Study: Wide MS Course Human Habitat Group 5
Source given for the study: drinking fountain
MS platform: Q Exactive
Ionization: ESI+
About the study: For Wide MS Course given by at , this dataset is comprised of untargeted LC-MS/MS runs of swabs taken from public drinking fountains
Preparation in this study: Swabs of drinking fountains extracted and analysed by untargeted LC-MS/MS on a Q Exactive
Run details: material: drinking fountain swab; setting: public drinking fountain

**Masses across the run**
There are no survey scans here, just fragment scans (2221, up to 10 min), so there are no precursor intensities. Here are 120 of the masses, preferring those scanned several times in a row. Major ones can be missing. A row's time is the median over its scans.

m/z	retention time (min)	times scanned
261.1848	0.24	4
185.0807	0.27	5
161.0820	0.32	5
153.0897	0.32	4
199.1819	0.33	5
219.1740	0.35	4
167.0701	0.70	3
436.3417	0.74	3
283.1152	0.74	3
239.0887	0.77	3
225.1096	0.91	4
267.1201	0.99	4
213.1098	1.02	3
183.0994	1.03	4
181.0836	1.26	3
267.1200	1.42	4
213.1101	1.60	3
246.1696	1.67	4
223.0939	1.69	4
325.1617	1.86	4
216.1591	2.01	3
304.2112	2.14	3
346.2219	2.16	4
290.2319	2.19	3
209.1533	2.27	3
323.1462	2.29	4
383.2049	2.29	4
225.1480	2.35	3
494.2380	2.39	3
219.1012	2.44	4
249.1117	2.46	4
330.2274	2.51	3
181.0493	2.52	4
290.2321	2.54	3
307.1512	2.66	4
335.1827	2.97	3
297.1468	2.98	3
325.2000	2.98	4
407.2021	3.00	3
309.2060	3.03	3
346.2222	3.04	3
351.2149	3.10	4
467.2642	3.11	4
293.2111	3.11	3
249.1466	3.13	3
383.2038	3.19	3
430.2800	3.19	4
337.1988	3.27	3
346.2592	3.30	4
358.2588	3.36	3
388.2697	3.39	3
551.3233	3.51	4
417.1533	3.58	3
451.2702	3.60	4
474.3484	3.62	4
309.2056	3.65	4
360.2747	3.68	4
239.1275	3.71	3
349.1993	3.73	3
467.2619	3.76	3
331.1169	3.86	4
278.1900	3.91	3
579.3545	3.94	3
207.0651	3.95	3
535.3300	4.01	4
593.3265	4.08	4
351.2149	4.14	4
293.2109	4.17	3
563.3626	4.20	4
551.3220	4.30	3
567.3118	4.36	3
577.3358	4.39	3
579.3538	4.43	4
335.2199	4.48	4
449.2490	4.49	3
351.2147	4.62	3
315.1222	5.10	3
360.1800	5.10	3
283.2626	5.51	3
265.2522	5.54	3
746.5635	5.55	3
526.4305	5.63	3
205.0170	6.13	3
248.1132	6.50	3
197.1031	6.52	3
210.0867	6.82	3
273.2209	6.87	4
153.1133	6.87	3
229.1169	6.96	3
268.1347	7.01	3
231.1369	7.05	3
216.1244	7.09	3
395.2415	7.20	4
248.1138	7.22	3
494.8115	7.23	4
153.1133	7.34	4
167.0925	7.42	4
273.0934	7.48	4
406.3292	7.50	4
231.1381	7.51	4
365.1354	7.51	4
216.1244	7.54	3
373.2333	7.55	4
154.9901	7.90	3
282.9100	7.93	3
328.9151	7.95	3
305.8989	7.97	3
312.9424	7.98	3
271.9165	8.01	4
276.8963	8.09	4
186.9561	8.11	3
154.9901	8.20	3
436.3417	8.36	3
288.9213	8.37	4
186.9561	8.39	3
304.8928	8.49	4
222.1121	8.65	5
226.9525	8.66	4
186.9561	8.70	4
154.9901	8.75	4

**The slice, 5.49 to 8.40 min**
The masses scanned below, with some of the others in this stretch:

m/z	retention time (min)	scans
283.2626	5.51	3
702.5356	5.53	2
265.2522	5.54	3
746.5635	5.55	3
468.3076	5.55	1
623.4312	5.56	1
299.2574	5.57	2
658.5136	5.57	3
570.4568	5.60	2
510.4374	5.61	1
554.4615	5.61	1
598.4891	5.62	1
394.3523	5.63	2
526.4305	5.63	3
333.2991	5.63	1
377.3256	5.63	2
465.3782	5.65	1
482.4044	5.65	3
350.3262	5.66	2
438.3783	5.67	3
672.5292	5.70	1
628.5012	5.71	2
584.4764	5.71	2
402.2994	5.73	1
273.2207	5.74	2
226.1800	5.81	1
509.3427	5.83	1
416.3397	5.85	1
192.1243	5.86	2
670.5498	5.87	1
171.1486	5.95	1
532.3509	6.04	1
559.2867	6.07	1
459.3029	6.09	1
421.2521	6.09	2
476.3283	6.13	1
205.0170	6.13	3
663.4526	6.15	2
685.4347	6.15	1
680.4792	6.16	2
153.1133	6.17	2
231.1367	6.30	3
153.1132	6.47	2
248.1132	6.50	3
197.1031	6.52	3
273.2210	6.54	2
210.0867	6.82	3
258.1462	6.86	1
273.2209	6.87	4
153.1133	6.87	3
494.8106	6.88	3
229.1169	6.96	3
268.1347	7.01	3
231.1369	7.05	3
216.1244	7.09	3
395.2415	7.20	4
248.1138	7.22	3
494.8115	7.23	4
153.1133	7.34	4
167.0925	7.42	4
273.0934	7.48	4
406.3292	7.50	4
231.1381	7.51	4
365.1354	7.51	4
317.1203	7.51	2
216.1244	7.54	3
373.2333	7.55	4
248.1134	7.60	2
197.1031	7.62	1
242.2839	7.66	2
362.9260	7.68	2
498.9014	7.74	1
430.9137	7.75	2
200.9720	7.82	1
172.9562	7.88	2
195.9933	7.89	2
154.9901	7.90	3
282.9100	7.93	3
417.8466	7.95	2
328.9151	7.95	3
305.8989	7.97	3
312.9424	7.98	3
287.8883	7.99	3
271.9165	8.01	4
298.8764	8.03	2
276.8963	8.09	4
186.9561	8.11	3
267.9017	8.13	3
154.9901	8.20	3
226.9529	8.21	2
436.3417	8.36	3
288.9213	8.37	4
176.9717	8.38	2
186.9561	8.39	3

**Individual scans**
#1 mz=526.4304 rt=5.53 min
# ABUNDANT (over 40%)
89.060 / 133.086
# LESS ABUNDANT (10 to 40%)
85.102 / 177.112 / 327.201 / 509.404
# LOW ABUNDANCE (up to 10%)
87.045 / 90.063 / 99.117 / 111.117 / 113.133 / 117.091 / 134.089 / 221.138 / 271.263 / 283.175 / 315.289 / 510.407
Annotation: C27H60NO8+; most likely C27H56O8 as [M+NH4]+. No structure assigned. (p = 0.95). Likely class: Organooxygen compounds.
Possible structures for C27H56O8 [M+NH4]+ (probability):
  19% CCCCCCCCCCCCCOCCOCCOCCOCCOCCOCCOCCO
  10% CCCCCCCCCCCC(C)OCCOCCOCCOCCOCCOCCOCCO (in silico)
  71% other
Annotated peaks:
  85.102 C6H13+
  87.045 C4H7O2+
  99.117 C7H15+
  111.117 C8H15+
  117.091 C6H13O2+
  327.201 C14H31O8+ (loss of C13H29N)
  509.404 C27H57O8+ (loss of NH3)

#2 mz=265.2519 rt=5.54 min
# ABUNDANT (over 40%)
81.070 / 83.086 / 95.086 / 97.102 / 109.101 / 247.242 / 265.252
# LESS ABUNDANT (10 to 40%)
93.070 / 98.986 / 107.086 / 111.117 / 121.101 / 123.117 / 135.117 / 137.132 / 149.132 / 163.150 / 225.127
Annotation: Ion formula C18H33O+; adduct and structure open. (p = 1.00). Likely class: Fatty Acyls.
Annotated peaks:
  81.070 C6H9+ (loss of C12H24O)
  83.086 C6H11+ (loss of C12H22O)
  93.070 C7H9+ (loss of C11H24O)
  95.086 C7H11+ (loss of C11H22O)
  97.102 C7H13+ (loss of C11H20O)
  107.086 C8H11+ (loss of C10H22O)
  109.101 C8H13+ (loss of C10H20O)
  111.117 C8H15+ (loss of C10H18O)
  121.101 C9H13+ (loss of C9H20O)
  123.117 C9H15+ (loss of C9H18O)
  135.117 C10H15+ (loss of C8H18O)
  137.132 C10H17+ (loss of C8H16O)
  149.132 C11H17+ (loss of C7H16O)
  247.242 C18H31+ (loss of H2O)
  265.252 C18H33O+ (precursor)

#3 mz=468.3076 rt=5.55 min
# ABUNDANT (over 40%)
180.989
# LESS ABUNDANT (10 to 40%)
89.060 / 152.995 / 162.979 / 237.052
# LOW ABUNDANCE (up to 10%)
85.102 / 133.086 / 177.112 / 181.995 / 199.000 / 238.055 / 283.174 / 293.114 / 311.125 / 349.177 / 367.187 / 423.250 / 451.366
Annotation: C22H47NO7P+; most likely C22H43O7P as [M+NH4]+. No structure assigned. (p = 0.74).
Annotated peaks:
  89.060 C4H9O2+
  133.086 C6H13O3+
  152.995 C3H6O5P+
  162.979 C4H4O5P+
  180.989 C4H6O6P+
  199.000 C4H8O7P+
  237.052 C8H14O6P+
  311.125 C12H24O7P+ (loss of C10H23N)
  367.187 C16H32O7P+ (loss of C6H15N)
  423.250 C20H40O7P+ (loss of C2H7N)

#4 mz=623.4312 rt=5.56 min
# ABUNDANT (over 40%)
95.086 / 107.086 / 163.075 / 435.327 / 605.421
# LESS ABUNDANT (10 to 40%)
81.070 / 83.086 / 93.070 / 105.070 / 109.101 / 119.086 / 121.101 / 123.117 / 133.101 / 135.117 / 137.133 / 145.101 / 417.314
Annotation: Ion formula C39H59O6+; adduct and structure open. (p = 0.96).
Annotated peaks:
  81.070 C6H9+
  83.086 C6H11+
  93.070 C7H9+
  95.086 C7H11+
  105.070 C8H9+
  107.086 C8H11+
  109.101 C8H13+
  119.086 C9H11+
  121.101 C9H13+
  123.117 C9H15+
  133.101 C10H13+
  135.117 C10H15+
  137.133 C10H17+
  145.101 C11H13+
  163.075 C10H11O2+
  417.314 C30H41O+
  435.327 C30H43O2+ (loss of C9H16O4)
  605.421 C39H57O5+ (loss of H2O)

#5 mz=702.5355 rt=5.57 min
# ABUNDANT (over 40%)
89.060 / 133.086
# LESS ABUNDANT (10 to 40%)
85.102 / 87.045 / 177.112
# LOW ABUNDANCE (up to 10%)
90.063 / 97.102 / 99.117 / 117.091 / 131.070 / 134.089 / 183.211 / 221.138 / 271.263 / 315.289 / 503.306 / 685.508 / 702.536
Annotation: C35H76NO12+; most likely C35H72O12 as [M+NH4]+. No structure assigned. (p = 0.92). Likely class: Organooxygen compounds.
Annotated peaks:
  85.102 C6H13+
  87.045 C4H7O2+
  89.060 C4H9O2+
  117.091 C6H13O2+
  133.086 C6H13O3+
  177.112 C8H17O4+
  183.211 C13H27+
  221.138 C10H21O5+
  271.263 C17H35O2+
  685.508 C35H73O12+ (loss of NH3)
  702.536 C35H76NO12+ (precursor)

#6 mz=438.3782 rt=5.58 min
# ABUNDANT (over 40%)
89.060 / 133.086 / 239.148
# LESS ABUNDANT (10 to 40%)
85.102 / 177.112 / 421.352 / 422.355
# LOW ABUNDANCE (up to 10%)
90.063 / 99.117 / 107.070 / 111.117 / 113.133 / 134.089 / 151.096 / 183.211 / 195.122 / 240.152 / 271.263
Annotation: C23H52NO6+; most likely C23H48O6 as [M+NH4]+. No structure assigned. (p = 0.99). Likely class: Organooxygen compounds.
Annotated peaks:
  85.102 C6H13+
  99.117 C7H15+
  151.096 C6H15O4+
  195.122 C8H19O5+
  239.148 C10H23O6+ (loss of C13H29N)
  421.352 C23H49O6+ (loss of NH3)

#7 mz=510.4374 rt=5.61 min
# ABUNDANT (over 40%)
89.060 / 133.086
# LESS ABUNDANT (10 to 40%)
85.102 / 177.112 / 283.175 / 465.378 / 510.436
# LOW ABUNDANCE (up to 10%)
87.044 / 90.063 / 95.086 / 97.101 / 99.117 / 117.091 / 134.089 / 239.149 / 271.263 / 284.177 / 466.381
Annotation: C27H60NO7+; most likely C27H56O7 as [M+NH4]+. No structure assigned. (p = 0.96). Likely class: Organooxygen compounds.
Possible structures for C27H56O7 [M+NH4]+ (probability):
  50% CCCCCCCCCCCCCCCOCCOCCOCCOCCOCCOCCO
  50% other
Annotated peaks:
  85.102 C6H13+
  97.101 C7H13+
  271.263 C17H35O2+
  283.175 C12H27O7+
  465.378 C25H53O7+ (loss of C2H7N)
  510.436 C27H60NO7+ (precursor)

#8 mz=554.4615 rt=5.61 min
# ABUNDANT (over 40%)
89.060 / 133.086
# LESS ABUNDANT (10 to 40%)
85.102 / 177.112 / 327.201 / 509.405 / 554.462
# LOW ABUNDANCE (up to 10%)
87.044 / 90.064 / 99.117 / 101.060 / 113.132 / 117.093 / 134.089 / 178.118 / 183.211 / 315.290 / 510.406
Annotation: C29H64NO8+; most likely C29H60O8 as [M+NH4]+. No structure assigned. (p = 0.96). Likely class: Organooxygen compounds.
Possible structures for C29H60O8 [M+NH4]+ (probability):
  48% CCCCCCCCCCCCCCCOCCOCCOCCOCCOCCOCCOCCO
  52% other
Annotated peaks:
  85.102 C6H13+
  87.044 C4H7O2+
  99.117 C7H15+
  101.060 C5H9O2+
  183.211 C13H27+
  327.201 C14H31O8+
  509.405 C27H57O8+ (loss of C2H7N)
  554.462 C29H64NO8+ (precursor)

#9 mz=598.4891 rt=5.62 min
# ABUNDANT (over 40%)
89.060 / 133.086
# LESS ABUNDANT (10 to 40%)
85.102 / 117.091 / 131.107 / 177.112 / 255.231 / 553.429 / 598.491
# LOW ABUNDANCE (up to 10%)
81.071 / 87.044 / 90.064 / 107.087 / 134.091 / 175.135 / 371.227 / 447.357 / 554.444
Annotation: C31H68NO9+; most likely C31H64O9 as [M+NH4]+. No structure assigned. (p = 0.94). Likely class: Organooxygen compounds.
Possible structures for C31H64O9 [M+NH4]+ (probability):
  54% CCCCCCCCCCCCCCCOCCOCCOCCOCCOCCOCCOCCOCCO
  46% other
Annotated peaks:
  85.102 C6H13+
  87.044 C4H7O2+
  117.091 C6H13O2+
  131.107 C7H15O2+
  255.231 C16H31O2+
  371.227 C16H35O9+
  553.429 C29H61O9+ (loss of C2H7N)
  598.491 C31H68NO9+ (precursor)

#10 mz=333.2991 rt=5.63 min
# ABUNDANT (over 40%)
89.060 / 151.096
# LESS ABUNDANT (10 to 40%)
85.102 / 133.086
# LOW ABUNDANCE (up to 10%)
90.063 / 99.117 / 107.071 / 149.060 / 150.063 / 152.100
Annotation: Ion formula C19H41O4+; adduct and structure open. (p = 1.00). Likely class: Organooxygen compounds.
Annotated peaks:
  85.102 C6H13+
  107.071 C4H11O3+
  151.096 C6H15O4+ (loss of C13H26)

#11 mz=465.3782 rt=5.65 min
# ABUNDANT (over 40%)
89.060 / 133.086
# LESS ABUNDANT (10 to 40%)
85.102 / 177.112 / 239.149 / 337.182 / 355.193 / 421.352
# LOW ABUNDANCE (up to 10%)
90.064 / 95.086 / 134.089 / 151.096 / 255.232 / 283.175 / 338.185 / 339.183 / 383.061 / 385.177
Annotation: C25H53O7+; most likely C25H52O7 as [M+H]+. No structure assigned. (p = 0.96). Likely class: Organooxygen compounds.
Annotated peaks:
  85.102 C6H13+
  95.086 C7H11+
  239.149 C10H23O6+
  255.232 C16H31O2+
  283.175 C12H27O7+ (loss of C13H26)
  421.352 C23H49O6+ (loss of C2H4O)

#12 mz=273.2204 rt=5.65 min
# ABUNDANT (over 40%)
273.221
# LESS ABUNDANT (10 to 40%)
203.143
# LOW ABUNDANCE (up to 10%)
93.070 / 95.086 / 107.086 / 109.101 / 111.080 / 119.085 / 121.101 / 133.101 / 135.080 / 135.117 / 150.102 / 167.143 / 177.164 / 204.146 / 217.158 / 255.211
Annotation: C19H29O+; most likely C19H28O as [M+H]+. No structure assigned. (p = 0.92).
Annotated peaks:
  95.086 C7H11+ (loss of C12H18O)
  107.086 C8H11+ (loss of C11H18O)
  109.101 C8H13+ (loss of C11H16O)
  119.085 C9H11+ (loss of C10H18O)
  121.101 C9H13+ (loss of C10H16O)
  135.080 C9H11O+ (loss of C10H18)
  167.143 C11H19O+ (loss of C8H10)
  177.164 C13H21+ (loss of C6H8O)
  203.143 C14H19O+ (loss of C5H10)
  217.158 C15H21O+ (loss of C4H8)
  273.221 C19H29O+ (precursor)

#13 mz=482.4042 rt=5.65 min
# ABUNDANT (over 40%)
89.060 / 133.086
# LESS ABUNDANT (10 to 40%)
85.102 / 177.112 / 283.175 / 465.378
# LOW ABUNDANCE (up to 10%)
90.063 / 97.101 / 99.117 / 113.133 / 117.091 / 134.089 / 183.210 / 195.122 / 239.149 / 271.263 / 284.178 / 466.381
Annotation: Comes out with scan 11, and the two masses fit one molecule, C25H52O7, as [M+H]+ there and [M+NH4]+ here. So this ion is probably C25H56NO7+.
Annotated peaks:
  85.102 C6H13+
  283.175 C12H27O7+ (loss of C13H29N)
  465.378 C25H53O7+ (loss of NH3)

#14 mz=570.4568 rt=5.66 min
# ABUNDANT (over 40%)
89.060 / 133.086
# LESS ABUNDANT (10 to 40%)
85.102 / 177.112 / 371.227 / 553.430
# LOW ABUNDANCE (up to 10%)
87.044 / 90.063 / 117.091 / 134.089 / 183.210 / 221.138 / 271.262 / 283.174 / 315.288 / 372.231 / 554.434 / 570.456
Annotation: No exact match. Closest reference: Polidocanol, CCCCCCCCCCCCOCCOCCOCCOCCOCCOCCOCCOCCOCCO ([M+NH4]+ 600.4681), shifted by -30.0106 (-CH2O). So [M+NH4]+ of C29H60O9. The formula is firmer than the structure.
Annotated peaks:
  85.102 C6H13+
  87.044 C4H7O2+
  89.060 C4H9O2+
  117.091 C6H13O2+
  133.086 C6H13O3+
  177.112 C8H17O4+
  183.210 C13H27+
  221.138 C10H21O5+
  271.262 C17H35O2+
  283.174 C12H27O7+
  371.227 C16H35O9+ (loss of C13H29N)
  553.430 C29H61O9+ (loss of NH3)
  570.456 C29H64NO9+ (precursor)

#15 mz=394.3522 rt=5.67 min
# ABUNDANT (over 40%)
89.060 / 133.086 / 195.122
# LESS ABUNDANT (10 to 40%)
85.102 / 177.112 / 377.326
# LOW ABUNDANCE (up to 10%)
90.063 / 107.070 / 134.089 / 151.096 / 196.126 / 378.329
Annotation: C21H48NO5+; most likely C21H44O5 as [M+NH4]+. No structure assigned. (p = 0.97). Likely class: Organooxygen compounds.
Annotated peaks:
  85.102 C6H13+
  107.070 C4H11O3+
  151.096 C6H15O4+
  195.122 C8H19O5+ (loss of C13H29N)
  377.326 C21H45O5+ (loss of NH3)

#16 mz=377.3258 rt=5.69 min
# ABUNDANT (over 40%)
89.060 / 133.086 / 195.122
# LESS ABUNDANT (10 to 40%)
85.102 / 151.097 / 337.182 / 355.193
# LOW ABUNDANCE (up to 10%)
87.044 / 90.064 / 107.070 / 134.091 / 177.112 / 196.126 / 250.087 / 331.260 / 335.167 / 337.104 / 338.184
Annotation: Elutes with scan 15, and together they fit one molecule, C21H44O5, as [M+NH4]+ there and [M+H]+ here. So this ion is probably C21H45O5+.
Possible structures for C21H44O5 [M+H]+ (probability):
  43% 2-[2-[2-(2-tridecoxyethoxy)ethoxy]ethoxy]ethanol, CCCCCCCCCCCCCOCCOCCOCCOCCO
  5% 2-[2-[2-[2-(11-methyldodecoxy)ethoxy]ethoxy]ethoxy]ethanol, CC(C)CCCCCCCCCCOCCOCCOCCOCCO
  52% other
Annotated peaks:
  85.102 C6H13+
  87.044 C4H7O2+
  107.070 C4H11O3+
  151.097 C6H15O4+
  195.122 C8H19O5+ (loss of C13H26)

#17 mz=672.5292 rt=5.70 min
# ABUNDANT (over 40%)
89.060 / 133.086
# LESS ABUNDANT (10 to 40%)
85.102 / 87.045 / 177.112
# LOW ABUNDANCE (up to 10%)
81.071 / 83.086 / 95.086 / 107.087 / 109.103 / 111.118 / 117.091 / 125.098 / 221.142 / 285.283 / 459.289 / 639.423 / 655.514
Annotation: C34H74NO11+; most likely C34H70O11 as [M+NH4]+. No structure assigned. (p = 0.99). Likely class: Organooxygen compounds.
Possible structures for C34H70O11 [M+NH4]+ (probability):
  50% CCCCCCCCCCCCCCOCCOCCOCCOCCOCCOCCOCCOCCOCCOCCO
  50% other
Annotated peaks:
  83.086 C6H11+
  85.102 C6H13+
  89.060 C4H9O2+
  95.086 C7H11+
  117.091 C6H13O2+
  133.086 C6H13O3+
  177.112 C8H17O4+

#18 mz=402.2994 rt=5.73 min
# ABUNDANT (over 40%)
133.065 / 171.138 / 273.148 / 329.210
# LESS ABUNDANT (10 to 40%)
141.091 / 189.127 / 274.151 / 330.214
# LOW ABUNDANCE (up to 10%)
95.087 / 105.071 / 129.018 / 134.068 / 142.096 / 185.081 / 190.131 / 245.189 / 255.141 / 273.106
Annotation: Tentative formulas, best first: C25H40NO3+ 0.88. The first would be C25H39NO3 as [M+H]+. If C25H40NO3+: assigned ions: 329.210 C21H29O3+, 273.148 C17H21O3+, 245.189 C17H25O+, 189.127 C13H17O+, 171.138 C10H19O2+, 141.091 C8H13O2+, 133.065 C9H9O+.

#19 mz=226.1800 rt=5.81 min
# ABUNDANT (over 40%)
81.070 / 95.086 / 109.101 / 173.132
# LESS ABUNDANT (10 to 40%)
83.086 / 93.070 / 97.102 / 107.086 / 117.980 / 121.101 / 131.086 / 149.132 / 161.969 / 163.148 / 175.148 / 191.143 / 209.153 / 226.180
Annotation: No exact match. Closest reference: Brassylic acid, O=C(O)CCCCCCCCCCCC(=O)O ([M+H-H2O]+ 227.1642), shifted by -0.9840 (+HN -O). That gives C13H24NO2+. Suggests O replaced by NH (such as acid to amide). The scaffold is a hypothesis.
Annotated peaks:
  81.070 C6H9+ (loss of C7H15NO2)
  83.086 C6H11+ (loss of C7H13NO2)
  93.070 C7H9+ (loss of C6H15NO2)
  95.086 C7H11+ (loss of C6H13NO2)
  97.102 C7H13+ (loss of C6H11NO2)
  107.086 C8H11+ (loss of C5H13NO2)
  109.101 C8H13+ (loss of C5H11NO2)
  121.101 C9H13+ (loss of C4H11NO2)
  131.086 C10H11+
  149.132 C11H17+ (loss of C2H7NO2)
  163.148 C12H19+ (loss of CH5NO2)
  173.132 C13H17+ (loss of 2 H2O + NH3)
  191.143 C13H19O+ (loss of H2O + NH3)
  209.153 C13H21O2+ (loss of NH3)
  226.180 C13H24NO2+ (precursor)

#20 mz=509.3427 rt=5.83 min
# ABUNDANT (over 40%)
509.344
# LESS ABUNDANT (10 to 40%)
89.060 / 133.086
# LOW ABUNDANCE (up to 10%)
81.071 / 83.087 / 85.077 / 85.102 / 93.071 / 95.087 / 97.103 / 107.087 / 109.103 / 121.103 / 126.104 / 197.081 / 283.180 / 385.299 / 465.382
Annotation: Tentative composition C27H50NaO7+. Another ion of the same compound would help confirm this.

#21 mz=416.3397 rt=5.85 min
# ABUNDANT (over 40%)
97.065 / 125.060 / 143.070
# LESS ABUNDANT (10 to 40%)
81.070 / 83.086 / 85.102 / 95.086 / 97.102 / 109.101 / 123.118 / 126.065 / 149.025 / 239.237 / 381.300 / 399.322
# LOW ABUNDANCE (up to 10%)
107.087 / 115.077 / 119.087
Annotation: Fragments with one fitting formula: 125.060 C7H9O2+, 109.101 C8H13+, 97.102 C7H13+, 97.065 C6H9O+, 95.086 C7H11+, 85.102 C6H13+, 83.086 C6H11+, 81.070 C6H9+.

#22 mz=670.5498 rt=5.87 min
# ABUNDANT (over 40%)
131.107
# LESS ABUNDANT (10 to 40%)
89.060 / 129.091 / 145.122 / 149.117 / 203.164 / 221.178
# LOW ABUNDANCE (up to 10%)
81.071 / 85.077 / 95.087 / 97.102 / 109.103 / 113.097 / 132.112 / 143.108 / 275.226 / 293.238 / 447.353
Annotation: Fragments with one fitting formula: 149.117 C7H17O3+, 89.060 C4H9O2+.

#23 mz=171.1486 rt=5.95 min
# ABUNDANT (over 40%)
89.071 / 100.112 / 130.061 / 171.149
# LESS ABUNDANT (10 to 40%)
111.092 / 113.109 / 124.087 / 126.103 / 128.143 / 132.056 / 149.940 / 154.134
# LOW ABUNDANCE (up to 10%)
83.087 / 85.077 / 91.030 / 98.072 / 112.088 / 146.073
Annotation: Tentative composition C9H19N2O+.

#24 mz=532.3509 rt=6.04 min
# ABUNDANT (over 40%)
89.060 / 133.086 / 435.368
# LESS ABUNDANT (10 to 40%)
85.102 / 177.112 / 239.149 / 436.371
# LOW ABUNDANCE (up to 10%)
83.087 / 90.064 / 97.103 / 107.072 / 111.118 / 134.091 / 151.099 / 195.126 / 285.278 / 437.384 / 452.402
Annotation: Tentatively CCCCCCCCCCCCCCOCCOCCOCCOCCOCCOS(=O)(=O)O or a related isomer (C24H50O9S, [M+NH4]+). (p = 0.59). Likely class: Organic sulfuric acids and derivatives.
Annotated peaks:
  85.102 C6H13+
  89.060 C4H9O2+
  133.086 C6H13O3+
  177.112 C8H17O4+
  239.149 C10H23O6+
  285.278 C18H37O2+
  435.368 C24H51O6+ (loss of H3NO3S)

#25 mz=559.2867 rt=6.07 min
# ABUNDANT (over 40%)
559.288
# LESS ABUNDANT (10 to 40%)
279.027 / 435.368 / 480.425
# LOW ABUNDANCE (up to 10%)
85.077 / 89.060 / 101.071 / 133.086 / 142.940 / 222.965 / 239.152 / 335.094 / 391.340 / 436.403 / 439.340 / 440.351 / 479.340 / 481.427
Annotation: Appears at about the same time as scan 24, and the two masses fit one molecule, C24H50O9S, as [M+NH4]+ there and [M+2Na-H]+ here. Going by this scan only: Fragments with one fitting formula: 101.071 C4H9N2O+, 89.060 C4H9O2+, 85.077 C4H9N2+.

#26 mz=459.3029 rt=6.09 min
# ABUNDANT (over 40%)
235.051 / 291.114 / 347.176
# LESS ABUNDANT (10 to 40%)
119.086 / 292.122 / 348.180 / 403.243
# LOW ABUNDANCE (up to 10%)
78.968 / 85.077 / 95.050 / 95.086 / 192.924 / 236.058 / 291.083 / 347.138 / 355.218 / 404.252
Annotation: C28H44O3P+; most likely C28H43O3P as [M+H]+. No structure assigned. (p = 0.89). Likely class: Benzene and substituted derivatives.
Possible structures for C28H43O3P [M+H]+ (probability):
  49% bis(2,4-ditert-butylphenyl) hydrogen phosphite, CC(C)(C)c1ccc(OP(O)Oc2ccc(C(C)(C)C)cc2C(C)(C)C)c(C(C)(C)C)c1
  3% bis(3,5-ditert-butylphenyl) hydrogen phosphite, CC(C)(C)c1cc(OP(O)Oc2cc(C(C)(C)C)cc(C(C)(C)C)c2)cc(C(C)(C)C)c1
  3% bis(3,4-ditert-butylphenyl) hydrogen phosphite, CC(C)(C)c1ccc(OP(O)Oc2ccc(C(C)(C)C)c(C(C)(C)C)c2)cc1C(C)(C)C
  45% other
Annotated peaks:
  119.086 C9H11+
  235.051 C12H12O3P+
  291.114 C16H20O3P+ (loss of C12H24)
  292.122 C16H21O3P+•
  347.176 C20H28O3P+ (loss of C8H16)

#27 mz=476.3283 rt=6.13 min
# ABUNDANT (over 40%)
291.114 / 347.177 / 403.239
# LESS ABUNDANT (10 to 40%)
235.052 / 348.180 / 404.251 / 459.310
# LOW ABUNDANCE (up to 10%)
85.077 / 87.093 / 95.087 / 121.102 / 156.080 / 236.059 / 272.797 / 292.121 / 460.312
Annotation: Comes out with scan 26, and the two masses fit one molecule, C28H43O3P, as [M+H]+ there and [M+NH4]+ here. [M+NH4]+ of C28H43O3P; best candidate, uncertain: bis(2,4-ditert-butylphenyl) hydrogen phosphite, CC(C)(C)c1ccc(OP(O)Oc2ccc(C(C)(C)C)cc2C(C)(C)C)c(C(C)(C)C)c1. (p = 0.58). Likely class: Benzene and substituted derivatives.
Possible structures for C28H43O3P [M+NH4]+ (probability):
  58% bis(2,4-ditert-butylphenyl) hydrogen phosphite, CC(C)(C)c1ccc(OP(O)Oc2ccc(C(C)(C)C)cc2C(C)(C)C)c(C(C)(C)C)c1
  42% other
Annotated peaks:
  235.052 C12H12O3P+
  291.114 C16H20O3P+ (loss of C12H27N)
  347.177 C20H28O3P+ (loss of C8H19N)
  403.239 C24H36O3P+ (loss of C4H11N)

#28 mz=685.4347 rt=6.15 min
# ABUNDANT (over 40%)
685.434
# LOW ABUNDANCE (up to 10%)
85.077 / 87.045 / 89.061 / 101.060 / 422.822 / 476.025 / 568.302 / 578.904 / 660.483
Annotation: Ion formula C42H63NaO4P+; adduct and structure open. Another ion of the same compound would help confirm this.

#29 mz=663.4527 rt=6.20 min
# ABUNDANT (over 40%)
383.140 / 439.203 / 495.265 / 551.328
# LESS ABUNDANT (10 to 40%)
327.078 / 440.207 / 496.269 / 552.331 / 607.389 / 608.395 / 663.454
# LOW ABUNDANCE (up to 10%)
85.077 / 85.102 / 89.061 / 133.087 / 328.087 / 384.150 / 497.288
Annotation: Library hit: Tris(2,4-di-tert-butylphenyl)phosphate; C42H63O4P; [M+H]+; CC(C)(C)c1ccc(OP(=O)(Oc2ccc(C(C)(C)C)cc2C(C)(C)C)Oc2ccc(C(C)(C)C)cc2C(C)(C)C)c(C(C)(C)C)c1. Class: Organic acids and derivatives > Organic phosphoric acids and derivatives.
Annotated peaks:
  327.078 C18H16O4P+
  383.140 C22H24O4P+
  439.203 C26H32O4P+
  495.265 C30H40O4P+ (loss of C12H24)
  551.328 C34H48O4P+ (loss of C8H16)
  663.454 C42H64O4P+ (precursor)

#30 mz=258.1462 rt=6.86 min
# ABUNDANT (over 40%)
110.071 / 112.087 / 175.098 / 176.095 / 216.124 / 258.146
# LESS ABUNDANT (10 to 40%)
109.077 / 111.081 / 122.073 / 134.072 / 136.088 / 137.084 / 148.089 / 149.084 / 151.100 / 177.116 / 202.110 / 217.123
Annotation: Tentative composition C12H16N7+. Another ion of the same compound would help confirm this.

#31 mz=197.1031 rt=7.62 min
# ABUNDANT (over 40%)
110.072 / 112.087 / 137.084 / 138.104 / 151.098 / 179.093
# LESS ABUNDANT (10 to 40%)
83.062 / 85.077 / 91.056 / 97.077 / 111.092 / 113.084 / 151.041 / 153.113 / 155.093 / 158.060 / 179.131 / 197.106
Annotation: C8H13N4O2+; most likely C8H12N4O2 as [M+H]+. No structure assigned. (p = 0.83).
Possible structures for C8H12N4O2 [M+H]+ (probability):
  9% 2-acetamido-3-(1H-imidazol-5-yl)propanamide, CC(=O)NC(Cc1cnc[nH]1)C(N)=O
  6% N-acetyl-2-amino-3-(1H-imidazol-5-yl)propanamide, CC(=O)NC(=O)C(N)Cc1cnc[nH]1
  3% CC(=N)NC(Cc1cnc[nH]1)C(=O)O (in silico)
  82% other
Annotated peaks:
  110.072 C5H8N3+ (loss of C3H5NO2)
  111.092 C6H11N2+ (loss of C2H2N2O2)
  112.087 C5H10N3+ (loss of C3H3NO2)
  151.098 C7H11N4+ (loss of CH2O2)
  153.113 C7H13N4+ (loss of CO2)
  155.093 C6H11N4O+ (loss of C2H2O)
  179.093 C8H11N4O+ (loss of H2O)

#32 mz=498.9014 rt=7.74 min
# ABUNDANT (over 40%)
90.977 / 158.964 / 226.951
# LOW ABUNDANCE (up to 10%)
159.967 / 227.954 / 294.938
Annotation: Likely salt cluster ion. (p = 0.96)

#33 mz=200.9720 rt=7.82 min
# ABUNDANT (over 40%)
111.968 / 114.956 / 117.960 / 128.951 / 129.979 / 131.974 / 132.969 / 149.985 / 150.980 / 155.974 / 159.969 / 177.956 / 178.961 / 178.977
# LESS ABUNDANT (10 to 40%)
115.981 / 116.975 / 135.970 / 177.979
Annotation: Likely inorganic or metal-containing ion. (p = 0.80)

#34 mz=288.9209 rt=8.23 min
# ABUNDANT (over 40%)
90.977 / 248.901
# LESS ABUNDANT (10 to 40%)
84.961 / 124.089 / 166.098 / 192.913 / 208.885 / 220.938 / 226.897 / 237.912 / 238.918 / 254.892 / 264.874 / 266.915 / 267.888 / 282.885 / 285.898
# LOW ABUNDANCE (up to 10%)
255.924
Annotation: Likely inorganic or metal-containing ion. (p = 0.80)

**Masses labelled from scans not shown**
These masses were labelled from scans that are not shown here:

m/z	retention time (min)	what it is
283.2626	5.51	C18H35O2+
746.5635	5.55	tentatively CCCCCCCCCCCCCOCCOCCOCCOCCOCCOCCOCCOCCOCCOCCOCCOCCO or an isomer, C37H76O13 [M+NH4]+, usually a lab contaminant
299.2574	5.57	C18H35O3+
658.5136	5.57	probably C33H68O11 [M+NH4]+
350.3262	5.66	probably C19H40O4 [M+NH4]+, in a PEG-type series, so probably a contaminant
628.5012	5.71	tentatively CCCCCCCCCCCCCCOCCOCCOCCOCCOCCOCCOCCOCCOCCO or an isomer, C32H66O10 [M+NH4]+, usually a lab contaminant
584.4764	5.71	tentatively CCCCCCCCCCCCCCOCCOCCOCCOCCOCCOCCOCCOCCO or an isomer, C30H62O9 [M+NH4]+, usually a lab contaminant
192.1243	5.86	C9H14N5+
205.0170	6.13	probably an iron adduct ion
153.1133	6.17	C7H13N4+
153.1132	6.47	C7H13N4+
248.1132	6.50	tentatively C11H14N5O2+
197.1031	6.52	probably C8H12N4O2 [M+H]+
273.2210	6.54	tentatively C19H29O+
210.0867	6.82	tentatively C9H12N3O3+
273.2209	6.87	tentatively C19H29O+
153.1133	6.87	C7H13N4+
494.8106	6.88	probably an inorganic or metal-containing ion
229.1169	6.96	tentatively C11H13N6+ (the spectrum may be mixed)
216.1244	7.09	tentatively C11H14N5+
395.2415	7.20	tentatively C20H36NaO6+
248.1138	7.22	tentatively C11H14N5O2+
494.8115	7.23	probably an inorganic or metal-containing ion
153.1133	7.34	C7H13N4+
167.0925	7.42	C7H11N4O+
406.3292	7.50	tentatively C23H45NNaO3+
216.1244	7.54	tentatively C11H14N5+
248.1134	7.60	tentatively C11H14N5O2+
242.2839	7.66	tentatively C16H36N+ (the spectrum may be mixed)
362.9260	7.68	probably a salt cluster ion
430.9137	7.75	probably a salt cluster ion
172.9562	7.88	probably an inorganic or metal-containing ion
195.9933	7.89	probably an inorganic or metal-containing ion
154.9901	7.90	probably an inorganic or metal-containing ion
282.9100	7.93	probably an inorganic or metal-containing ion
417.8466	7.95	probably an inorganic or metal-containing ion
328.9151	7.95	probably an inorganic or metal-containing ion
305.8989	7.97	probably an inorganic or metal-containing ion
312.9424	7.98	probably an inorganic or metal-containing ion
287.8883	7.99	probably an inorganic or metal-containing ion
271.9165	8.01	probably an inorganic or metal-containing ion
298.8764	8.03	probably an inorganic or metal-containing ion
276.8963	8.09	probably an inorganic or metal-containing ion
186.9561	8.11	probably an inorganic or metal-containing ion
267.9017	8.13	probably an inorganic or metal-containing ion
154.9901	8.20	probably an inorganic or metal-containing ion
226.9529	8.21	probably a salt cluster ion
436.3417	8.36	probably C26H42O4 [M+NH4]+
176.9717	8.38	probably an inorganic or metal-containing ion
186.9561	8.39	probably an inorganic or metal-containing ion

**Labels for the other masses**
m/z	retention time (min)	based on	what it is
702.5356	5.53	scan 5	probably C35H72O12 [M+NH4]+
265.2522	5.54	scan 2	C18H33O+
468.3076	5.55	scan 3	probably C22H43O7P [M+NH4]+
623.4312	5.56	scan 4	C39H59O6+
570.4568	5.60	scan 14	probably C29H60O9 [M+NH4]+, in a PEG-type series, so probably a contaminant
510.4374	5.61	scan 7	probably C27H56O7 [M+NH4]+
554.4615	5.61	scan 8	probably C29H60O8 [M+NH4]+
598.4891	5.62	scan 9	probably C31H64O9 [M+NH4]+
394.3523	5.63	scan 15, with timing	probably [M+NH4]+ of the molecule that gives 377.3256 (C21H44O5)
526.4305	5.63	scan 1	probably C27H56O8 [M+NH4]+, in a PEG-type series, so probably a contaminant
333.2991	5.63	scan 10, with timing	probably [M+H]+ of the molecule that gives 350.3262 (C19H40O4), in a PEG-type series, so probably a contaminant
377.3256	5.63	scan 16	probably C21H44O5 [M+H]+
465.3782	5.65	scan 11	probably C25H52O7 [M+H]+
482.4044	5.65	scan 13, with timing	probably [M+NH4]+ of the molecule that gives 465.3782 (C25H52O7)
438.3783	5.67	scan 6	probably C23H48O6 [M+NH4]+, in a PEG-type series, so probably a contaminant
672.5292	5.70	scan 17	probably C34H70O11 [M+NH4]+, in a PEG-type series, so probably a contaminant
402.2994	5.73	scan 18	unknown
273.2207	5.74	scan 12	probably C19H28O [M+H]+
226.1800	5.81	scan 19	C13H24NO2+
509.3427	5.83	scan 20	tentatively C27H50NaO7+
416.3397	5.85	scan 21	unknown
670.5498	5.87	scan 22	unknown
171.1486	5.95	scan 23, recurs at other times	tentatively C9H19N2O+ (perhaps background, or a peak's tail)
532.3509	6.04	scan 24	tentatively CCCCCCCCCCCCCCOCCOCCOCCOCCOCCOS(=O)(=O)O or an isomer, C24H50O9S [M+NH4]+, usually a lab contaminant
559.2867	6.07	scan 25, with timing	probably [M+2Na-H]+ of the molecule that gives 532.3509 (tentatively CCCCCCCCCCCCCCOCCOCCOCCOCCOCCOS(=O)(=O)O or an isomer), usually a lab contaminant
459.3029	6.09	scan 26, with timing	probably [M+H]+ of the molecule that gives 476.3283 (C28H43O3P), usually a lab contaminant
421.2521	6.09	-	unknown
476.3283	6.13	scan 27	tentatively bis(2,4-ditert-butylphenyl) hydrogen phosphite, C28H43O3P [M+NH4]+, usually a lab contaminant
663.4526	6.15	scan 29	putatively Tris(2,4-di-tert-butylphenyl)phosphate, C42H63O4P [M+H]+, usually a lab contaminant
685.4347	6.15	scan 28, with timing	probably [M+Na]+ of the molecule that gives 663.4526 (putatively Tris(2,4-di-tert-butylphenyl)phosphate), usually a lab contaminant
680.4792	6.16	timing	probably [M+NH4]+ of the molecule that gives 663.4526 (putatively Tris(2,4-di-tert-butylphenyl)phosphate), usually a lab contaminant
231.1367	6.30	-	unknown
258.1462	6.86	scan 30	tentatively C12H16N7+
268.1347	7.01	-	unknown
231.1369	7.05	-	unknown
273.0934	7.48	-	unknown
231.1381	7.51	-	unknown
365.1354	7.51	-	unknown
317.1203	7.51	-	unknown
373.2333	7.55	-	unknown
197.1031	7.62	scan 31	probably C8H12N4O2 [M+H]+
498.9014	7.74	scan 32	probably a salt cluster ion
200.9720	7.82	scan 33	probably an inorganic or metal-containing ion
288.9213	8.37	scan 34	probably an inorganic or metal-containing ion

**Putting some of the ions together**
- At 5.63 min, 2 masses probably come from one molecule, C21H44O5: 377.3256 [M+H]+ and 394.3523 [M+NH4]+.
- At 5.65 min, 2 masses probably come from one molecule, C25H52O7: 465.3782 [M+H]+ and 482.4044 [M+NH4]+.
- At 5.66 min, 2 masses probably come from one molecule, C19H40O4, in a PEG-type series, so probably a contaminant: 350.3262 [M+NH4]+ and 333.2991 [M+H]+.
- At 6.04 min, 2 masses probably come from one molecule, tentatively CCCCCCCCCCCCCCOCCOCCOCCOCCOCCOS(=O)(=O)O or an isomer (C24H50O9S), usually a lab contaminant: 532.3509 [M+NH4]+ and 559.2867 [M+2Na-H]+.
- At 6.13 min, 2 masses probably come from one molecule, tentatively bis(2,4-ditert-butylphenyl) hydrogen phosphite (C28H43O3P), usually a lab contaminant: 476.3283 [M+NH4]+ and 459.3029 [M+H]+.
- At 6.15 min, 3 masses probably come from one molecule, putatively Tris(2,4-di-tert-butylphenyl)phosphate (C42H63O4P), usually a lab contaminant: 663.4526 [M+H]+, 685.4347 [M+Na]+ and 680.4792 [M+NH4]+.